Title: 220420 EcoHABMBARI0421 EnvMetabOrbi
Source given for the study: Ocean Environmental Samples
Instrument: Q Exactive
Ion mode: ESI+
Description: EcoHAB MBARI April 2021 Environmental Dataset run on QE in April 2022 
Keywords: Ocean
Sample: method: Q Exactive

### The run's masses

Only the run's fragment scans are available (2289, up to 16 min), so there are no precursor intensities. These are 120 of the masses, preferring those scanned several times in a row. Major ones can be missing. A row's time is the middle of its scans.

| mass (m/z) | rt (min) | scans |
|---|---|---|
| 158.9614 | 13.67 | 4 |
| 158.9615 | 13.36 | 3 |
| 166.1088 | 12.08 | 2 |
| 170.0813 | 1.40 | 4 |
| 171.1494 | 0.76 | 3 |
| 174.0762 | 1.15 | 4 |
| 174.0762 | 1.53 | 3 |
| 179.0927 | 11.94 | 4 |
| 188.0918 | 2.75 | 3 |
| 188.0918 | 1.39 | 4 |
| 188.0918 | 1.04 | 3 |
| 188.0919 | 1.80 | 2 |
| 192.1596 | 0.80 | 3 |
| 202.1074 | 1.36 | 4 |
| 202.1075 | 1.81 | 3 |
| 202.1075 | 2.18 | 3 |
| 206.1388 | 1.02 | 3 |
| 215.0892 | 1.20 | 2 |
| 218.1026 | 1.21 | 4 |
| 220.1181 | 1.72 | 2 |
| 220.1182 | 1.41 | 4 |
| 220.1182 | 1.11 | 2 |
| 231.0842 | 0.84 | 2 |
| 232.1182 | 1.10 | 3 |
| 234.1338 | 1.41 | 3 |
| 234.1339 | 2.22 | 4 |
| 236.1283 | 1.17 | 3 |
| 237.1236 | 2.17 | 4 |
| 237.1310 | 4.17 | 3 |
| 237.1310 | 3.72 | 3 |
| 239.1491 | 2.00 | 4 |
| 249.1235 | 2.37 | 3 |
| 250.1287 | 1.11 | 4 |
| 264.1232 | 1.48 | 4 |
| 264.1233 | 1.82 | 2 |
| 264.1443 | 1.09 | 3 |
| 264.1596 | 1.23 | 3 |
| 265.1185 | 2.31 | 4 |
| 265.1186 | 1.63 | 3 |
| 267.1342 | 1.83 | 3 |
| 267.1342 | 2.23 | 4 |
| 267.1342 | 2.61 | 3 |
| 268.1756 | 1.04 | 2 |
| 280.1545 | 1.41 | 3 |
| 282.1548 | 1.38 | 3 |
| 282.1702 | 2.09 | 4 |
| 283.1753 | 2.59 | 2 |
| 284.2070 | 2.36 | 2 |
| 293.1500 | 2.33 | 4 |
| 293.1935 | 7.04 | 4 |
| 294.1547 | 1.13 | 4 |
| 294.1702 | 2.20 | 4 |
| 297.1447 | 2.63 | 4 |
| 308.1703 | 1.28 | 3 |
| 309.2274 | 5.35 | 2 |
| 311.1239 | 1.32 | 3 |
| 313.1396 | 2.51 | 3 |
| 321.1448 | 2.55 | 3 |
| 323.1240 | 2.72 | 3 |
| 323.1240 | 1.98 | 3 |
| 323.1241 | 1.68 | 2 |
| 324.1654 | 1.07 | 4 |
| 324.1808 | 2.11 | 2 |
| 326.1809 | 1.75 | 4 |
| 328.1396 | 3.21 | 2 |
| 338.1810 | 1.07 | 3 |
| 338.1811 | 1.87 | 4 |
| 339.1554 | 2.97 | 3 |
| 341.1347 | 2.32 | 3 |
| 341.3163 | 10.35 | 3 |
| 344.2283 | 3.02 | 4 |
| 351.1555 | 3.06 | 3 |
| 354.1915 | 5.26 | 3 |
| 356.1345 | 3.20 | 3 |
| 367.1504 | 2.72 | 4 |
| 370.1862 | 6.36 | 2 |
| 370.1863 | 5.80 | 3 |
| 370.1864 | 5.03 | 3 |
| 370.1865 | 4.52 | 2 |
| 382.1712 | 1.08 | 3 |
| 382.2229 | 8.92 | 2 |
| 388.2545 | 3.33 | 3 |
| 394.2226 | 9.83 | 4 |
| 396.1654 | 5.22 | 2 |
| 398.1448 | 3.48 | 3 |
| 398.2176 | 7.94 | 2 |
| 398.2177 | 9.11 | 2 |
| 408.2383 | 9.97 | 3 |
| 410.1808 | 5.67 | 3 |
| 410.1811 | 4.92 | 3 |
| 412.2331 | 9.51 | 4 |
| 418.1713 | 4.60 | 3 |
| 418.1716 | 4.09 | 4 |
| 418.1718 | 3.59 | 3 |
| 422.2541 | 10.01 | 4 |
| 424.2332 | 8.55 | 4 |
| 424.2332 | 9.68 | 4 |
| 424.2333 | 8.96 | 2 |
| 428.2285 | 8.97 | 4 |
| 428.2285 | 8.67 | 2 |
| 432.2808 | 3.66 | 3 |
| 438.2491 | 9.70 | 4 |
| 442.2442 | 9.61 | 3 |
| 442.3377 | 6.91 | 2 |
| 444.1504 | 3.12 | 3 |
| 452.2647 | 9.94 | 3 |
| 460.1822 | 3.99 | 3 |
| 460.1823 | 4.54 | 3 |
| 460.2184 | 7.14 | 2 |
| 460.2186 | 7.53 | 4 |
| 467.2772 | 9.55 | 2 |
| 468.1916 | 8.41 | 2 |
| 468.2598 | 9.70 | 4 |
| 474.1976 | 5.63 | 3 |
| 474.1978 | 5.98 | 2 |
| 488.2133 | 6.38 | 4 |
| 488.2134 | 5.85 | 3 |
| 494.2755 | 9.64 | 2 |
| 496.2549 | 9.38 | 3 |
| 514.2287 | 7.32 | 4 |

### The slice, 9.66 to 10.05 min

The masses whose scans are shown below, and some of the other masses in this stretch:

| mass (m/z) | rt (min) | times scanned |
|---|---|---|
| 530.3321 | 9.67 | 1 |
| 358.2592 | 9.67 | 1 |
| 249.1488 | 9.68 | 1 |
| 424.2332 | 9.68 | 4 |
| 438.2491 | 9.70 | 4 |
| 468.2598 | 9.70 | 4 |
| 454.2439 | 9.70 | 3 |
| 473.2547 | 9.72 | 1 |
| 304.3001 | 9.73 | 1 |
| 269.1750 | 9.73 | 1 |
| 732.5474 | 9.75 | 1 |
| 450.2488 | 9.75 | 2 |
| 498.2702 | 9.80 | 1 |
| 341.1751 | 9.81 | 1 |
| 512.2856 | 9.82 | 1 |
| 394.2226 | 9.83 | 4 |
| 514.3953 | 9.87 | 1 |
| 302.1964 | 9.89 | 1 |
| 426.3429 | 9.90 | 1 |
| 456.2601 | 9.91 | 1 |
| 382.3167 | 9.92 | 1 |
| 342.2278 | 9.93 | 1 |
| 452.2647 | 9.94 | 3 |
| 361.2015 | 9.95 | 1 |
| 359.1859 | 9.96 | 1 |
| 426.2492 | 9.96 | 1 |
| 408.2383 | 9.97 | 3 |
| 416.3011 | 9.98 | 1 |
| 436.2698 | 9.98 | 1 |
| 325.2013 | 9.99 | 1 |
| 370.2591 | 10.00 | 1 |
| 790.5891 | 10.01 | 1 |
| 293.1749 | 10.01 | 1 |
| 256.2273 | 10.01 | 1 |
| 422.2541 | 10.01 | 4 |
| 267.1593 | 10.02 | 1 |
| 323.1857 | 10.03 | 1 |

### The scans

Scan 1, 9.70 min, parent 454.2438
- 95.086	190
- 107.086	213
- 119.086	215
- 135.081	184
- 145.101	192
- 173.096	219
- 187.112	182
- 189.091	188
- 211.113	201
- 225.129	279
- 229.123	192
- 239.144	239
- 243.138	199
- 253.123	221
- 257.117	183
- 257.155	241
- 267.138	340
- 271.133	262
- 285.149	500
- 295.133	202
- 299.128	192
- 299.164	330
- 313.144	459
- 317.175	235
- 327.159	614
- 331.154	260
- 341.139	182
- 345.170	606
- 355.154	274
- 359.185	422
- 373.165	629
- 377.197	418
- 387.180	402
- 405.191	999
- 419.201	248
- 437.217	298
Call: Likely formula C23H32O8 ([M+NH4]+, ion C23H36NO8+).
Peak assignments: m/z 95.086 C7H11+; m/z 107.086 C8H11+; m/z 119.086 C9H11+; m/z 135.081 C9H11O+; m/z 145.101 C11H13+; m/z 173.096 C12H13O+; m/z 187.112 C13H15O+; m/z 189.091 C12H13O2+; m/z 225.129 C16H17O+; m/z 229.123 C15H17O2+; m/z 239.144 C17H19O+; m/z 243.138 C16H19O2+; m/z 257.155 C17H21O2+; m/z 317.175 C19H25O4+; m/z 327.159 C20H23O4+; m/z 341.139 C20H21O5+; m/z 345.170 C20H25O5+; m/z 355.154 C21H23O5+; m/z 359.185 C21H27O5+; m/z 373.165 C21H25O6+; m/z 377.197 C21H29O6+ (C2H7NO2 lost); m/z 387.180 C22H27O6+; m/z 405.191 C22H29O7+; m/z 437.217 C23H33O8+ (NH3 lost)

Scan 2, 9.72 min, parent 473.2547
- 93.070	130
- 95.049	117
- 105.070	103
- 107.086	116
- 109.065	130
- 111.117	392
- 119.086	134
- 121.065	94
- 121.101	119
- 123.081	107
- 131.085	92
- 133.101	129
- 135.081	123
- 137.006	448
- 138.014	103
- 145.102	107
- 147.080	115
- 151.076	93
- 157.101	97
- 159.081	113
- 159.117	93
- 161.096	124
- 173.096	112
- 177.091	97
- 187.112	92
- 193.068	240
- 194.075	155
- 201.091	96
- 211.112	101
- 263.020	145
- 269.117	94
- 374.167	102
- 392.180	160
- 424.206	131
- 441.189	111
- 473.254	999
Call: Small ions: 159.117 C12H15+, 157.101 C12H13+, 151.076 C9H11O2+, 145.102 C11H13+, 135.081 C9H11O+, 133.101 C10H13+, 131.085 C10H11+, 123.081 C8H11O+, 121.101 C9H13+, 121.065 C8H9O+, 119.086 C9H11+, 111.117 C8H15+, 109.065 C7H9O+, 107.086 C8H11+, 105.070 C8H9+, 95.049 C6H7O+, 93.070 C7H9+.

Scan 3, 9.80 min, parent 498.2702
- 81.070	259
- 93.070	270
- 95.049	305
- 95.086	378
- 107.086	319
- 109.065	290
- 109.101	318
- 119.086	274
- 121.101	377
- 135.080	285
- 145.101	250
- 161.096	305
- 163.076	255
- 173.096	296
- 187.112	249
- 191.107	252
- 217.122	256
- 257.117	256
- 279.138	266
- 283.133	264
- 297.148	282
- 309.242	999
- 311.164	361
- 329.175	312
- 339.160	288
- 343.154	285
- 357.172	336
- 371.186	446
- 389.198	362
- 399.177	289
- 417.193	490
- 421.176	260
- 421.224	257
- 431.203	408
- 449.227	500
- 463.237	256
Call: Best ion formula, uncertain: C25H40NO9+.
Peak assignments: m/z 81.070 C6H9+; m/z 93.070 C7H9+; m/z 95.049 C6H7O+; m/z 95.086 C7H11+; m/z 107.086 C8H11+; m/z 109.065 C7H9O+; m/z 109.101 C8H13+; m/z 119.086 C9H11+; m/z 121.101 C9H13+; m/z 135.080 C9H11O+; m/z 145.101 C11H13+; m/z 161.096 C11H13O+; m/z 163.076 C10H11O2+; m/z 173.096 C12H13O+; m/z 187.112 C13H15O+; m/z 191.107 C12H15O2+; m/z 217.122 C14H17O2+; m/z 257.117 C16H17O3+; m/z 309.242 C19H33O3+; m/z 371.186 C22H27O5+; m/z 421.224 C23H33O7+ (C2H7NO2 lost)

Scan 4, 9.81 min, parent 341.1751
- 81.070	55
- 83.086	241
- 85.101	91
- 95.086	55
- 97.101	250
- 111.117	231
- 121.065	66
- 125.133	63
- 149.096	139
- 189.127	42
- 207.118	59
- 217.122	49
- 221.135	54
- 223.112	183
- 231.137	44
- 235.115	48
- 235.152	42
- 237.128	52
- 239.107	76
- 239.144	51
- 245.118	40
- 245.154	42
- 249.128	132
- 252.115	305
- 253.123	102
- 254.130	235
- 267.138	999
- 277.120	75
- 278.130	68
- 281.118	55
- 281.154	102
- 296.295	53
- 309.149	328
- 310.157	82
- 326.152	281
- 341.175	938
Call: Best ion formula, uncertain: C21H25O4+.
Peak assignments: m/z 81.070 C6H9+; m/z 83.086 C6H11+; m/z 85.101 C6H13+; m/z 95.086 C7H11+; m/z 97.101 C7H13+; m/z 111.117 C8H15+; m/z 121.065 C8H9O+; m/z 125.133 C9H17+; m/z 149.096 C10H13O+; m/z 189.127 C13H17O+; m/z 207.118 C16H15+; m/z 217.122 C14H17O2+; m/z 223.112 C16H15O+; m/z 237.128 C17H17O+; m/z 239.107 C16H15O2+; m/z 239.144 C17H19O+; m/z 245.118 C15H17O3+ (C6H8O lost); m/z 245.154 C16H21O2+ (C5H4O2 lost); m/z 249.128 C18H17O+ (C3H8O3 lost); m/z 252.115 C17H16O2+•; m/z 253.123 C17H17O2+ (C4H8O2 lost); m/z 254.130 C17H18O2+•; m/z 267.138 C18H19O2+ (C3H6O2 lost); m/z 281.118 C18H17O3+ (C3H8O lost); m/z 281.154 C19H21O2+ (C2H4O2 lost); m/z 309.149 C20H21O3+ (CH4O lost); m/z 326.152 C20H22O4+•; m/z 341.175 C21H25O4+ (precursor)

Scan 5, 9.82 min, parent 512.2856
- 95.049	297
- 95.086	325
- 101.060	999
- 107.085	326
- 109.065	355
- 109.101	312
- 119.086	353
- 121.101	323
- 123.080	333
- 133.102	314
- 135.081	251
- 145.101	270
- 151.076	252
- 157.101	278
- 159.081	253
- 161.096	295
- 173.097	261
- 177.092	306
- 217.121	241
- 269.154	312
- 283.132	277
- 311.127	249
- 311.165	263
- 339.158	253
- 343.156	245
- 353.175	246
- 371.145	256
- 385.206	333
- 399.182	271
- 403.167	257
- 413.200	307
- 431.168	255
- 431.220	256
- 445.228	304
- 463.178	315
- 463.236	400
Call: Best ion formula, uncertain: C26H42NO9+.
Peak assignments: m/z 95.049 C6H7O+; m/z 95.086 C7H11+; m/z 101.060 C5H9O2+; m/z 107.085 C8H11+; m/z 109.065 C7H9O+; m/z 109.101 C8H13+; m/z 119.086 C9H11+; m/z 121.101 C9H13+; m/z 123.080 C8H11O+; m/z 133.102 C10H13+; m/z 135.081 C9H11O+; m/z 145.101 C11H13+; m/z 151.076 C9H11O2+; m/z 157.101 C12H13+; m/z 159.081 C11H11O+; m/z 161.096 C11H13O+; m/z 173.097 C12H13O+; m/z 177.092 C11H13O2+; m/z 269.154 C18H21O2+; m/z 399.182 C23H27O6+

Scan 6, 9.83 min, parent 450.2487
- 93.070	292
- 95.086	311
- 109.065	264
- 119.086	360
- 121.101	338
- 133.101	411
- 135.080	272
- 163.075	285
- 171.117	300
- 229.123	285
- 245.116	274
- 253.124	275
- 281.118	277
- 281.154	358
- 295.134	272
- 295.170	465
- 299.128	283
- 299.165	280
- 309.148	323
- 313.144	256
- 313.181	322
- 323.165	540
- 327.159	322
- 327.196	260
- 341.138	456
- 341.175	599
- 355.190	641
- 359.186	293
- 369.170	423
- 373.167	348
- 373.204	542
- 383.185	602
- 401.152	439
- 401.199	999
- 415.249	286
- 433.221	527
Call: Likely formula C24H32O7 ([M+NH4]+, ion C24H36NO7+).
Peak assignments: m/z 93.070 C7H9+; m/z 95.086 C7H11+; m/z 109.065 C7H9O+; m/z 119.086 C9H11+; m/z 121.101 C9H13+; m/z 133.101 C10H13+; m/z 135.080 C9H11O+; m/z 163.075 C10H11O2+; m/z 171.117 C13H15+; m/z 229.123 C15H17O2+; m/z 299.165 C19H23O3+; m/z 313.181 C20H25O3+; m/z 323.165 C21H23O3+; m/z 327.196 C21H27O3+; m/z 341.175 C21H25O4+; m/z 355.190 C22H27O4+; m/z 359.186 C21H27O5+ (C3H9NO2 lost); m/z 369.170 C22H25O5+; m/z 383.185 C23H27O5+; m/z 433.221 C24H33O7+ (NH3 lost)

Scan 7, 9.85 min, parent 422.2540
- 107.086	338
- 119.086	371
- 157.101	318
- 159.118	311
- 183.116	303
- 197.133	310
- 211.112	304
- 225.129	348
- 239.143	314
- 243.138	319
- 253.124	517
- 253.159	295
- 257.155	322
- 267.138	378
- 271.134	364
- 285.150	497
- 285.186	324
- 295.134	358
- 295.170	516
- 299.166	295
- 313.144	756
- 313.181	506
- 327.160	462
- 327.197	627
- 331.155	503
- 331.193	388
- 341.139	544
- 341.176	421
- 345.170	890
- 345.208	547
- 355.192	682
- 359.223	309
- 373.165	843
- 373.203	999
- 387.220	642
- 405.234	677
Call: Ion formula C23H36NO6+; adduct and structure open.

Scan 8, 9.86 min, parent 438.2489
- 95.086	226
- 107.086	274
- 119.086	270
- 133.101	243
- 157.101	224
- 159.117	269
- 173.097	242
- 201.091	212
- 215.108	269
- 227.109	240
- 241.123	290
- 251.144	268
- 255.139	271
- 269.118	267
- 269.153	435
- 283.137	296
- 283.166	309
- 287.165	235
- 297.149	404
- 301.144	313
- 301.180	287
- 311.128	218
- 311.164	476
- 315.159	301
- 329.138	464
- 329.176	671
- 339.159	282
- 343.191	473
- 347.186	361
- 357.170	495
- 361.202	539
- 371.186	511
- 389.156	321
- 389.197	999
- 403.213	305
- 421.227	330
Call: Likely formula C23H32O7 ([M+NH4]+, ion C23H36NO7+).
Peak assignments: m/z 95.086 C7H11+; m/z 107.086 C8H11+; m/z 119.086 C9H11+; m/z 133.101 C10H13+; m/z 157.101 C12H13+; m/z 159.117 C12H15+; m/z 173.097 C12H13O+; m/z 201.091 C13H13O2+; m/z 287.165 C18H23O3+; m/z 301.180 C19H25O3+; m/z 311.164 C20H23O3+; m/z 329.176 C20H25O4+; m/z 339.159 C21H23O4+; m/z 343.191 C21H27O4+; m/z 347.186 C20H27O5+ (C3H9NO2 lost); m/z 357.170 C21H25O5+; m/z 361.202 C21H29O5+ (C2H7NO2 lost); m/z 371.186 C22H27O5+; m/z 389.197 C22H29O6+; m/z 403.213 C23H31O6+ (H2O + NH3 lost)

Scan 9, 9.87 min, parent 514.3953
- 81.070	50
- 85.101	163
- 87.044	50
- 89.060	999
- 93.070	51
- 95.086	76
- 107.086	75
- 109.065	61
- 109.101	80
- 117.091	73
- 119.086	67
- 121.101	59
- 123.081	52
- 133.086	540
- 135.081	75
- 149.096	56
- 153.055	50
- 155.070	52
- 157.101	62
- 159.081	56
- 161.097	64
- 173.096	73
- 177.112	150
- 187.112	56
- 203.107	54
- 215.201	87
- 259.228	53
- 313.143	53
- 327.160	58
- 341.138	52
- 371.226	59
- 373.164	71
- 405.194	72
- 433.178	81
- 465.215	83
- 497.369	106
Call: Likely formula C25H52O9 ([M+NH4]+, ion C25H56NO9+).
Peak assignments: m/z 81.070 C6H9+; m/z 85.101 C6H13+; m/z 87.044 C4H7O2+; m/z 89.060 C4H9O2+; m/z 93.070 C7H9+; m/z 95.086 C7H11+; m/z 107.086 C8H11+; m/z 109.065 C7H9O+; m/z 109.101 C8H13+; m/z 117.091 C6H13O2+; m/z 119.086 C9H11+; m/z 121.101 C9H13+; m/z 123.081 C8H11O+; m/z 133.086 C6H13O3+; m/z 135.081 C9H11O+; m/z 149.096 C10H13O+; m/z 153.055 C8H9O3+; m/z 155.070 C8H11O3+; m/z 157.101 C12H13+; m/z 159.081 C11H11O+; m/z 161.097 C11H13O+; m/z 173.096 C12H13O+; m/z 177.112 C8H17O4+; m/z 187.112 C13H15O+; m/z 203.107 C13H15O2+; m/z 215.201 C13H27O2+; m/z 259.228 C15H31O3+; m/z 497.369 C25H53O9+ (NH3 lost)
Structure candidates for C25H52O9 [M+NH4]+, most likely first: CCCCCCCCCOCCOCCOCCOCCOCCOCCOCCOCCO (27%); something else (73%)

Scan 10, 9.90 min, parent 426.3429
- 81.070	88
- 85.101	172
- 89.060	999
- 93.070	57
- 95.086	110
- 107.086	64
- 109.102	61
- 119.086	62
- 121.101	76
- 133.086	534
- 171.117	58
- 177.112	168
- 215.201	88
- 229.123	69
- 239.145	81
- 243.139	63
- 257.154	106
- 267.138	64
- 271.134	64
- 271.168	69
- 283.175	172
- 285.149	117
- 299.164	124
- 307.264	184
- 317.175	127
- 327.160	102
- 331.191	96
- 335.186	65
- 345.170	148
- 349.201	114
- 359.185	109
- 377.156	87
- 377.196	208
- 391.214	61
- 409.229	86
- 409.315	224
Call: Likely formula C21H44O7 ([M+NH4]+, ion C21H48NO7+).
Peak assignments: m/z 81.070 C6H9+; m/z 85.101 C6H13+; m/z 89.060 C4H9O2+; m/z 93.070 C7H9+; m/z 95.086 C7H11+; m/z 107.086 C8H11+; m/z 109.102 C8H13+; m/z 119.086 C9H11+; m/z 121.101 C9H13+; m/z 133.086 C6H13O3+; m/z 171.117 C13H15+; m/z 177.112 C8H17O4+; m/z 215.201 C13H27O2+; m/z 283.175 C12H27O7+; m/z 307.264 C20H35O2+; m/z 409.315 C21H45O7+ (NH3 lost)
Structure candidates for C21H44O7 [M+NH4]+, most likely first: CCCCCCCCCOCCOCCOCCOCCOCCOCCO (27%); something else (73%)

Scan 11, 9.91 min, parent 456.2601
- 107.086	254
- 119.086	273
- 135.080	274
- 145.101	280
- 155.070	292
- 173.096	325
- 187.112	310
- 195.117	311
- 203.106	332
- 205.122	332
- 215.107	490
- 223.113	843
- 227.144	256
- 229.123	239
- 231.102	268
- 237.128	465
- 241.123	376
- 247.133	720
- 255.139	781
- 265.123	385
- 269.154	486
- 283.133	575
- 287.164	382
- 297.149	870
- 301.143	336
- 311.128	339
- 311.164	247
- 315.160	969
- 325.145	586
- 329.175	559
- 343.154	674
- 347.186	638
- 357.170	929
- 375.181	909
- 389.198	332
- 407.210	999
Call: Likely formula C23H34O8 ([M+NH4]+, ion C23H38NO8+).
Peak assignments: m/z 107.086 C8H11+; m/z 119.086 C9H11+; m/z 135.080 C9H11O+; m/z 145.101 C11H13+; m/z 155.070 C8H11O3+; m/z 173.096 C12H13O+; m/z 187.112 C13H15O+; m/z 195.117 C15H15+; m/z 203.106 C13H15O2+; m/z 205.122 C13H17O2+; m/z 215.107 C14H15O2+; m/z 223.113 C16H15O+; m/z 227.144 C16H19O+; m/z 229.123 C15H17O2+; m/z 231.102 C14H15O3+; m/z 237.128 C17H17O+; m/z 241.123 C16H17O2+; m/z 247.133 C15H19O3+; m/z 311.164 C20H23O3+; m/z 325.145 C20H21O4+; m/z 329.175 C20H25O4+; m/z 343.154 C20H23O5+; m/z 347.186 C20H27O5+; m/z 357.170 C21H25O5+; m/z 375.181 C21H27O6+

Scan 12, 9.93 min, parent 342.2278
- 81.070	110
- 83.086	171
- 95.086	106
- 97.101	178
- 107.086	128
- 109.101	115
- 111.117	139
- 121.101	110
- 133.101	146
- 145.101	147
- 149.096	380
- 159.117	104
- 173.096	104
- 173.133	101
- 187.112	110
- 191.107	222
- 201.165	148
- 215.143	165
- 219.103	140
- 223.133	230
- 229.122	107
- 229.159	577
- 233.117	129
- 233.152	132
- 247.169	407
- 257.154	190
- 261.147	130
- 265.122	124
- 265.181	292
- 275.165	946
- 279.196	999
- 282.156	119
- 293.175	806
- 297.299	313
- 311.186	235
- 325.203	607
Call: Likely formula C18H28O5 ([M+NH4]+, ion C18H32NO5+).
Peak assignments: m/z 81.070 C6H9+; m/z 83.086 C6H11+; m/z 95.086 C7H11+; m/z 97.101 C7H13+; m/z 107.086 C8H11+; m/z 109.101 C8H13+; m/z 111.117 C8H15+; m/z 121.101 C9H13+; m/z 133.101 C10H13+; m/z 145.101 C11H13+; m/z 149.096 C10H13O+; m/z 159.117 C12H15+; m/z 173.096 C12H13O+; m/z 173.133 C13H17+; m/z 187.112 C13H15O+; m/z 201.165 C15H21+; m/z 215.143 C15H19O+; m/z 223.133 C13H19O3+; m/z 229.122 C15H17O2+; m/z 229.159 C16H21O+; m/z 247.169 C16H23O2+; m/z 257.154 C17H21O2+; m/z 275.165 C17H23O3+; m/z 279.196 C17H27O3+ (CH5NO2 lost); m/z 293.175 C17H25O4+; m/z 311.186 C17H27O5+ (CH5N lost)

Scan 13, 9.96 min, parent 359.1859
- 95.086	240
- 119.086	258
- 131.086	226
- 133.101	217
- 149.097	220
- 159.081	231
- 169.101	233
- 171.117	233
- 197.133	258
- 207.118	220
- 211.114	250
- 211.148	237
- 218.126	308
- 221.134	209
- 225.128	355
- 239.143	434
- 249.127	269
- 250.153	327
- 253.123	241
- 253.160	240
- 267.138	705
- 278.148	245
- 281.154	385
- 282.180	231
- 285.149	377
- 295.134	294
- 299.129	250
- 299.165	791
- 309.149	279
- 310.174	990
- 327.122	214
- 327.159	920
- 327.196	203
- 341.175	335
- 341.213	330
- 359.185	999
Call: Ion formula C21H27O5+; adduct and structure open.
Peak assignments: m/z 95.086 C7H11+; m/z 119.086 C9H11+; m/z 131.086 C10H11+; m/z 133.101 C10H13+; m/z 149.097 C10H13O+; m/z 159.081 C11H11O+; m/z 169.101 C13H13+; m/z 171.117 C13H15+; m/z 197.133 C15H17+; m/z 211.148 C16H19+; m/z 225.128 C16H17O+; m/z 239.143 C17H19O+; m/z 249.127 C18H17O+; m/z 253.123 C17H17O2+; m/z 267.138 C18H19O2+ (C3H8O3 lost); m/z 281.154 C19H21O2+ (C2H6O3 lost); m/z 285.149 C18H21O3+ (C3H6O2 lost); m/z 295.134 C19H19O3+; m/z 299.129 C18H19O4+ (C3H8O lost); m/z 299.165 C19H23O3+ (C2H4O2 lost); m/z 309.149 C20H21O3+; m/z 327.159 C20H23O4+ (CH4O lost); m/z 341.175 C21H25O4+ (H2O lost); m/z 359.185 C21H27O5+ (precursor)

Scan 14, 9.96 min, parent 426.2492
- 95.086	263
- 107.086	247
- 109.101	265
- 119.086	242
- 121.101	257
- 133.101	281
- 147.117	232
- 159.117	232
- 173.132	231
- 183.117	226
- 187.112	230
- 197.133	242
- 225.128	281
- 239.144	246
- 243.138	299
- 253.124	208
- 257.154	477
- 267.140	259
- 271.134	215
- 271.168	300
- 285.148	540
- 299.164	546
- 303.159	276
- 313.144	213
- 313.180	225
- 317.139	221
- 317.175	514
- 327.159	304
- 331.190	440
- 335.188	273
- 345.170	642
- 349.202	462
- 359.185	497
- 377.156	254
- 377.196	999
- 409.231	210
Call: Ion formula C22H36NO7+; adduct and structure open.
Peak assignments: m/z 95.086 C7H11+; m/z 107.086 C8H11+; m/z 109.101 C8H13+; m/z 119.086 C9H11+; m/z 121.101 C9H13+; m/z 133.101 C10H13+; m/z 147.117 C11H15+; m/z 159.117 C12H15+; m/z 173.132 C13H17+; m/z 183.117 C14H15+; m/z 187.112 C13H15O+; m/z 197.133 C15H17+; m/z 225.128 C16H17O+; m/z 299.164 C19H23O3+; m/z 313.144 C19H21O4+; m/z 313.180 C20H25O3+; m/z 317.175 C19H25O4+; m/z 327.159 C20H23O4+; m/z 331.190 C20H27O4+; m/z 335.188 C22H25NO2+•; m/z 345.170 C20H25O5+; m/z 349.202 C20H29O5+ (C2H7NO2 lost); m/z 359.185 C21H27O5+; m/z 377.196 C21H29O6+

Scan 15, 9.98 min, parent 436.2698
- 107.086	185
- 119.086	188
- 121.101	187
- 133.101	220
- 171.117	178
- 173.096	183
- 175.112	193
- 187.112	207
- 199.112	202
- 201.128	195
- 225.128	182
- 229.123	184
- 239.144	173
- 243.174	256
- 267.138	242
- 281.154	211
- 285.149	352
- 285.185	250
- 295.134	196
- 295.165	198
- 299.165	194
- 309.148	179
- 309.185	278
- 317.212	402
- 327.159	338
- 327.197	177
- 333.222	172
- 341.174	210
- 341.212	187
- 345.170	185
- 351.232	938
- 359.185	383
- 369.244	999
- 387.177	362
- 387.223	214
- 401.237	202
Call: Best ion formula, uncertain: C24H38NO6+.
Peak assignments: m/z 107.086 C8H11+; m/z 119.086 C9H11+; m/z 121.101 C9H13+; m/z 133.101 C10H13+; m/z 171.117 C13H15+; m/z 173.096 C12H13O+; m/z 175.112 C12H15O+; m/z 187.112 C13H15O+; m/z 199.112 C14H15O+; m/z 201.128 C14H17O+; m/z 225.128 C16H17O+; m/z 229.123 C15H17O2+; m/z 239.144 C17H19O+; m/z 243.174 C17H23O+; m/z 285.185 C19H25O2+; m/z 309.185 C21H25O2+; m/z 317.212 C20H29O3+; m/z 327.197 C21H27O3+; m/z 341.174 C21H25O4+; m/z 341.212 C22H29O3+; m/z 359.185 C21H27O5+

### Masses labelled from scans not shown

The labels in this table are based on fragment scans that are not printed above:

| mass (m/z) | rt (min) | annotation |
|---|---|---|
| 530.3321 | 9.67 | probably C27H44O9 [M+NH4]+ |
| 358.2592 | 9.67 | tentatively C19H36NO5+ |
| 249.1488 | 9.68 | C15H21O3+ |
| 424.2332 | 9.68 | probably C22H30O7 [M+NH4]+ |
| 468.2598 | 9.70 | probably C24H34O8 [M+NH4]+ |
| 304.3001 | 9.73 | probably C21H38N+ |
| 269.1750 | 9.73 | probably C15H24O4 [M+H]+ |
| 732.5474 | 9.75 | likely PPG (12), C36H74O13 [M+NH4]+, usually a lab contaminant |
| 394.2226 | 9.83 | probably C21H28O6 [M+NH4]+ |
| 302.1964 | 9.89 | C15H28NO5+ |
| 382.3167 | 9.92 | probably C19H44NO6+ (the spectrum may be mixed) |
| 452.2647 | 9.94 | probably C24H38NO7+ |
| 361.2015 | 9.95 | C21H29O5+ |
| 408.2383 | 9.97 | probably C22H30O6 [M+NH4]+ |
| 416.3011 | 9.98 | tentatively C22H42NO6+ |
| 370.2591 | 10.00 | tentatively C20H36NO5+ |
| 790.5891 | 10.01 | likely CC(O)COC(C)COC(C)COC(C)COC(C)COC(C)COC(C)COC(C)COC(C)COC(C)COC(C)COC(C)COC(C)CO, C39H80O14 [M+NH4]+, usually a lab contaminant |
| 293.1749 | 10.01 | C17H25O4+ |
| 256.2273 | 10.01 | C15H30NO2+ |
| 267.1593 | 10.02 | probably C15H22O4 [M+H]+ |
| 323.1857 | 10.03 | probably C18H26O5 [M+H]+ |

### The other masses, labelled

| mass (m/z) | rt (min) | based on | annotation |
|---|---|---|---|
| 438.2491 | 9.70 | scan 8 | probably C23H32O7 [M+NH4]+ |
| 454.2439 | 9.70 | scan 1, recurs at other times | probably C23H32O8 [M+NH4]+ (perhaps background, or a peak's tail) |
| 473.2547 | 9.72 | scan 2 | unknown |
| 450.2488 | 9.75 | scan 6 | probably C24H32O7 [M+NH4]+ |
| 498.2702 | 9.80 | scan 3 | tentatively C25H40NO9+ |
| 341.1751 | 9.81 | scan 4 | tentatively C21H25O4+ |
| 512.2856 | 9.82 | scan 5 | tentatively C26H42NO9+ |
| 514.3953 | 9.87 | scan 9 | probably C25H52O9 [M+NH4]+ |
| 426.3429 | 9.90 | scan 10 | probably C21H44O7 [M+NH4]+ |
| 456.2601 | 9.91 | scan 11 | probably C23H34O8 [M+NH4]+ |
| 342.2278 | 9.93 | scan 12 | probably C18H28O5 [M+NH4]+ |
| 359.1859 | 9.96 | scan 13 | C21H27O5+ |
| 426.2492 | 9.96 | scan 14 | C22H36NO7+ |
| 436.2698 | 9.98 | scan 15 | tentatively C24H38NO6+ |
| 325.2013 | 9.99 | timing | probably [M+H]+ of the molecule that gives 342.2278 (C18H28O5) |
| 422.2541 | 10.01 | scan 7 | probably C23H36NO6+ |

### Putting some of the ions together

- At 9.93 min, 2 masses probably come from one molecule, C18H28O5: 342.2278 [M+NH4]+ and 325.2013 [M+H]+.